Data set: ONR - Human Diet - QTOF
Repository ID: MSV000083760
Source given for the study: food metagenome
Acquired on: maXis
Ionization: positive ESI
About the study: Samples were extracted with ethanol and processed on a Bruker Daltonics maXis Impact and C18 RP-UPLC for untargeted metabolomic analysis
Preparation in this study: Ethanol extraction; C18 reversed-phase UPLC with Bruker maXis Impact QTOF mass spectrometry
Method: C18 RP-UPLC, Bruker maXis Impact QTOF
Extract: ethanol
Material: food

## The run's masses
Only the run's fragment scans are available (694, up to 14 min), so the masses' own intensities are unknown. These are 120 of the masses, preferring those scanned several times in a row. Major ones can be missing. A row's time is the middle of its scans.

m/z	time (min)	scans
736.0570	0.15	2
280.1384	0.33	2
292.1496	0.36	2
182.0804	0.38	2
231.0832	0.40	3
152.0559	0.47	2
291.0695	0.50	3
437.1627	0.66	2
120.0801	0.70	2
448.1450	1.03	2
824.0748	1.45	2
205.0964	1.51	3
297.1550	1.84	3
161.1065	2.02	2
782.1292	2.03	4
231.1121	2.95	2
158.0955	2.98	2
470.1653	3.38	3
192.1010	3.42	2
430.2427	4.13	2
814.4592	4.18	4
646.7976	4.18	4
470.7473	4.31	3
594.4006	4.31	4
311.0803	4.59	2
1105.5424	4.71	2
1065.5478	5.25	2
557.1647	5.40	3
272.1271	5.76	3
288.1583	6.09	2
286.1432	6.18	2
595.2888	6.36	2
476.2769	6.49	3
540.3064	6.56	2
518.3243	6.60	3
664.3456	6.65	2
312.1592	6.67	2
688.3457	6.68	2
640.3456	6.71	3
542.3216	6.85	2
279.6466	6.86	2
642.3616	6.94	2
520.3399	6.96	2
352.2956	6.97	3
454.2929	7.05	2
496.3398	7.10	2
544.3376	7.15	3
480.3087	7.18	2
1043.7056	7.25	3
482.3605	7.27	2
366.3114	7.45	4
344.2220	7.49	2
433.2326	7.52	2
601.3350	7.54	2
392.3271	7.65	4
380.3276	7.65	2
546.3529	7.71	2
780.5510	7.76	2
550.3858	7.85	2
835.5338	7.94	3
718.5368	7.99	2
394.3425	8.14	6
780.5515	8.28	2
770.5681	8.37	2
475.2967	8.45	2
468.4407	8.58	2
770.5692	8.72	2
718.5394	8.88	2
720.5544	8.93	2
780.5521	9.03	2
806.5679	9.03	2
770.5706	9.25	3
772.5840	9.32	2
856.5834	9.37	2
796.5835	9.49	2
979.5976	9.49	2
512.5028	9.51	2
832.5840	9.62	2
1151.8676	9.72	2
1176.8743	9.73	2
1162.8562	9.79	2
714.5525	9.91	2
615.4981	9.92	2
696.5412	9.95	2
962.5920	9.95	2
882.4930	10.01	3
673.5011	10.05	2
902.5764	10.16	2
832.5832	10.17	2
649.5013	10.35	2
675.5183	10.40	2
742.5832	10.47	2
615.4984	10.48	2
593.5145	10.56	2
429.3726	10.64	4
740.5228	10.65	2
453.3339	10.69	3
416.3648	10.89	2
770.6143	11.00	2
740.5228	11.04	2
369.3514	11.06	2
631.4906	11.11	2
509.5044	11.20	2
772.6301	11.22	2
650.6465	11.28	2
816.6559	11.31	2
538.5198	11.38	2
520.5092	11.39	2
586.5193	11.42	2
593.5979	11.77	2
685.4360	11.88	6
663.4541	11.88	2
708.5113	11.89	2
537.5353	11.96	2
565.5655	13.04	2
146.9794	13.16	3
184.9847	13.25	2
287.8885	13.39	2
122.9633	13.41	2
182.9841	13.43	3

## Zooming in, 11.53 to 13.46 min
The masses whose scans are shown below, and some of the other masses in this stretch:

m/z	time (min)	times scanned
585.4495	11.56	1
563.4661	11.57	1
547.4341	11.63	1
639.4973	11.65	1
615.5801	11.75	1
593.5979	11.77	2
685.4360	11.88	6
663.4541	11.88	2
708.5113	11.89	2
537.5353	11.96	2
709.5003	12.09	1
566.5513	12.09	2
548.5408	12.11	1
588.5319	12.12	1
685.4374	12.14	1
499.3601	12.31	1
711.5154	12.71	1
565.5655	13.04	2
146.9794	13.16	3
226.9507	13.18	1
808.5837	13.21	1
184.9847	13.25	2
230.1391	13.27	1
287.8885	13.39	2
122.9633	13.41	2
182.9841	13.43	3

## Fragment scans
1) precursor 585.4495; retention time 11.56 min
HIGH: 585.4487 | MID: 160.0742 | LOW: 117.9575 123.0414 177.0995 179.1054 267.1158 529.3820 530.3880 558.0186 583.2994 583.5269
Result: Ion formula probably C35H62NaO5+. This scan alone may not settle the call.

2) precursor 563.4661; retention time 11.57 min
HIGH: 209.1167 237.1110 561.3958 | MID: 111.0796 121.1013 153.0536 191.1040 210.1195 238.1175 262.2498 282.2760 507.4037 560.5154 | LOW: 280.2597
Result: Ion formula probably C35H63O5+. This ion alone may not settle the call. Confidence 0.73.
Peak formulas, by exact mass: 111.0796 = C7H11O+ | 121.1013 = C9H13+ | 153.0536 = C8H9O3+ | 209.1167 = C12H17O3+ | 237.1110 = C13H17O4+ | 507.4037 = C31H55O5+ (C4H8 lost)

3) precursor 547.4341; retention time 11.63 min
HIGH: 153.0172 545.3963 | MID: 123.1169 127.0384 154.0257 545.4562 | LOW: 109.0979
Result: Ion C34H59O5+, likely [M+H]+ of C34H58O5; structure open. Confidence 0.91.
Ranked candidates for C34H58O5 [M+H]+: 2,5,7-trihydroxy-2-pentacosyl-3H-chromen-4-one, CCCCCCCCCCCCCCCCCCCCCCCCCC1(O)CC(=O)c2c(O)cc(O)cc2O1 0.49 | other 0.51
Peak formulas, by exact mass: 123.1169 = C9H15+ | 127.0384 = C6H7O3+ | 153.0172 = C7H5O4+

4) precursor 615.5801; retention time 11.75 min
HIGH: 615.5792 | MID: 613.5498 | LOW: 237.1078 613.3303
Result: The ion is C38H76N2NaO2+. This ion alone may not settle the call.

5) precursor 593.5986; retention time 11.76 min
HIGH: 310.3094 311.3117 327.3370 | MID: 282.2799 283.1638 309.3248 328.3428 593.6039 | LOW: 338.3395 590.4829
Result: [M+H]+ of C38H76N2O2; a weak lead is CCCCCCCCCCCCCCCCCC(=O)NCCNC(=O)CCCCCCCCCCCCCCCCC or something close to it. Confidence 0.63. Likely class: Fatty Acyls.
Peak formulas, by exact mass: 309.3248 = C20H41N2+ | 310.3094 = C20H40NO+ | 327.3370 = C20H43N2O+ | 338.3395 = C22H44NO+

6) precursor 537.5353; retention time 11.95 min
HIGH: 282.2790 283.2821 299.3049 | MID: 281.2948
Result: [M+H]+ of C34H68N2O2; a weak lead is N-[2-(hexadecanoylamino)ethyl]hexadecanamide, CCCCCCCCCCCCCCCC(=O)NCCNC(=O)CCCCCCCCCCCCCCC or something close to it. Confidence 0.68. Likely class: Fatty Acyls.
Peak formulas, by exact mass: 281.2948 = C18H37N2+ | 282.2790 = C18H36NO+ | 299.3049 = C18H39N2O+

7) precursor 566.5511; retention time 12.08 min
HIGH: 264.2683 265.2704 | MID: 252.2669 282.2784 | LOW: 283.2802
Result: Fragments are those of a ceramide. Mass fits Cer 18:1;O2/18:0, C36H71NO3, as [M+H]+.
Peak formulas, by exact mass: 252.2669 = C17H34N+ | 264.2683 = C18H34N+ | 282.2784 = C18H36NO+

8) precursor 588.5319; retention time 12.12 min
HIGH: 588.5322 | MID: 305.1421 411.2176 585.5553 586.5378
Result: Appears at about the same time as scan 7, and the two masses fit one molecule, C36H71NO3, as [M+H]+ there and [M+Na]+ here. The ion is then C36H71NNaO3+.

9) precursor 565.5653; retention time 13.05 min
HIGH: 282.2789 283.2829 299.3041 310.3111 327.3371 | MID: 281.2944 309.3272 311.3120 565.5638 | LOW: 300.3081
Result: Ion formula probably C36H73N2O2+. The call may need more than this one scan.

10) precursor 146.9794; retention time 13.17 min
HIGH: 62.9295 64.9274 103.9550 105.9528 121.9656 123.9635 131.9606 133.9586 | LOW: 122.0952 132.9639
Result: Reads as inorganic or metal-containing ion. Confidence 0.80.

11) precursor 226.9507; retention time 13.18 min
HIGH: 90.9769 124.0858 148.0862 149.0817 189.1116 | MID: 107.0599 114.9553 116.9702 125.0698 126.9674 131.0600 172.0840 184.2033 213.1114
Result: Reads as salt cluster ion. This scan alone may not settle the call. Confidence 0.76.

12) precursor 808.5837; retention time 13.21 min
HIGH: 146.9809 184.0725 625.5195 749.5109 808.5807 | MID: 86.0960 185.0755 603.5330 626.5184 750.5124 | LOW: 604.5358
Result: Ion formula probably C44H84NNaO8P+. This scan alone may not settle the call. Confidence 0.75.
Peak formulas, by exact mass: 86.0960 = C5H12N+ | 146.9809 = C2H5NaO4P+ | 625.5195 = C41H69O4+ | 626.5184 = C35H74NNaO4P+ | 750.5124 = C41H76NaO8P+• | 808.5807 = C44H84NNaO8P+ (precursor)

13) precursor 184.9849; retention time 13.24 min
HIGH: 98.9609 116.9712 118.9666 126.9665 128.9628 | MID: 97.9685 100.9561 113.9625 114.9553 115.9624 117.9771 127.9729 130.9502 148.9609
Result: Reads as inorganic or metal-containing ion. Confidence 0.80.

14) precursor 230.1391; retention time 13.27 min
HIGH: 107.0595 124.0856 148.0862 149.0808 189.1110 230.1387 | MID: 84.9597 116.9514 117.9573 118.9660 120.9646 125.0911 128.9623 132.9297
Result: Ion formula probably C12H16N5+. This scan alone may not settle the call. Confidence 0.88.
Peak formulas, by exact mass: 107.0595 = C6H7N2+ | 124.0856 = C6H10N3+ | 148.0862 = C8H10N3+ (C4H6N2 lost) | 149.0808 = C7H9N4+ (C5H7N lost) | 230.1387 = C12H16N5+ (precursor)

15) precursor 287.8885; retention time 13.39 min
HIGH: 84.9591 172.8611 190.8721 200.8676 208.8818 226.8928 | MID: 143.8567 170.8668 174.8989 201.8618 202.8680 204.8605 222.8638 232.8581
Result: Reads as inorganic or metal-containing ion. Confidence 0.80.

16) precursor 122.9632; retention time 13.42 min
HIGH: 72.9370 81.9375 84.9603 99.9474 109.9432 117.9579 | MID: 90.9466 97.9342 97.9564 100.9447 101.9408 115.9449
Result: Reads as inorganic or metal-containing ion. Confidence 0.80.

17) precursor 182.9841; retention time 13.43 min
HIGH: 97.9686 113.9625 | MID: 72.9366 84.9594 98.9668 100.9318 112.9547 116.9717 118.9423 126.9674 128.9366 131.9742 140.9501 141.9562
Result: Reads as inorganic or metal-containing ion. Confidence 0.80.

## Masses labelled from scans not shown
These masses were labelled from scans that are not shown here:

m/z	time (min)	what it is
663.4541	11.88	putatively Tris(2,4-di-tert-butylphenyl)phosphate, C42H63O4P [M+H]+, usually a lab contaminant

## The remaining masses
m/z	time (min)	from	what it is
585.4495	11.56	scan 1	tentatively C35H62NaO5+
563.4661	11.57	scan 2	tentatively C35H63O5+
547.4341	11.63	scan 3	probably C34H58O5 [M+H]+
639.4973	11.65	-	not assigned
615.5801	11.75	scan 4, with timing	probably [M+Na]+ of the molecule that gives 593.5979 (C38H76N2O2), usually a lab contaminant
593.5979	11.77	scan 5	tentatively CCCCCCCCCCCCCCCCCC(=O)NCCNC(=O)CCCCCCCCCCCCCCCCC or an isomer, C38H76N2O2 [M+H]+, usually a lab contaminant
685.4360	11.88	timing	probably [M+Na]+ of the molecule that gives 663.4541 (putatively Tris(2,4-di-tert-butylphenyl)phosphate), usually a lab contaminant
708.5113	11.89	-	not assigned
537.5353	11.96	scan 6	tentatively N-[2-(hexadecanoylamino)ethyl]hexadecanamide or an isomer, C34H68N2O2 [M+H]+, usually a lab contaminant
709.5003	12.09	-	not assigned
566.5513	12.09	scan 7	Cer 18:1;O2/18:0, C36H71NO3 [M+H]+
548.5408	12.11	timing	probably [M+H-H2O]+ of the molecule that gives 566.5513 (Cer 18:1;O2/18:0)
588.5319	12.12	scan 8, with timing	probably [M+Na]+ of the molecule that gives 566.5513 (Cer 18:1;O2/18:0)
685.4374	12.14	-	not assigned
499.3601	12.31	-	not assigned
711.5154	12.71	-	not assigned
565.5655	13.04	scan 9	tentatively C36H73N2O2+
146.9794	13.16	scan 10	probably an inorganic or metal-containing ion
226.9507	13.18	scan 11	probably a salt cluster ion
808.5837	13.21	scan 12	tentatively C44H84NNaO8P+
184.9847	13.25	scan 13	probably an inorganic or metal-containing ion
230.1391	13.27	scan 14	tentatively C12H16N5+
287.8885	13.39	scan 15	probably an inorganic or metal-containing ion
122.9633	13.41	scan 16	probably an inorganic or metal-containing ion
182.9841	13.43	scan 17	probably an inorganic or metal-containing ion

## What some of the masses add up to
- At 11.77 min, 2 masses probably come from one molecule, tentatively CCCCCCCCCCCCCCCCCC(=O)NCCNC(=O)CCCCCCCCCCCCCCCCC or an isomer (C38H76N2O2), usually a lab contaminant: 593.5979 [M+H]+ and 615.5801 [M+Na]+.
- At 11.88 min, 2 masses probably come from one molecule, putatively Tris(2,4-di-tert-butylphenyl)phosphate (C42H63O4P), usually a lab contaminant: 663.4541 [M+H]+ and 685.4360 [M+Na]+.
- At 12.09 min, 3 masses probably come from one molecule, Cer 18:1;O2/18:0 (C36H71NO3): 566.5513 [M+H]+, 588.5319 [M+Na]+ and 548.5408 [M+H-H2O]+.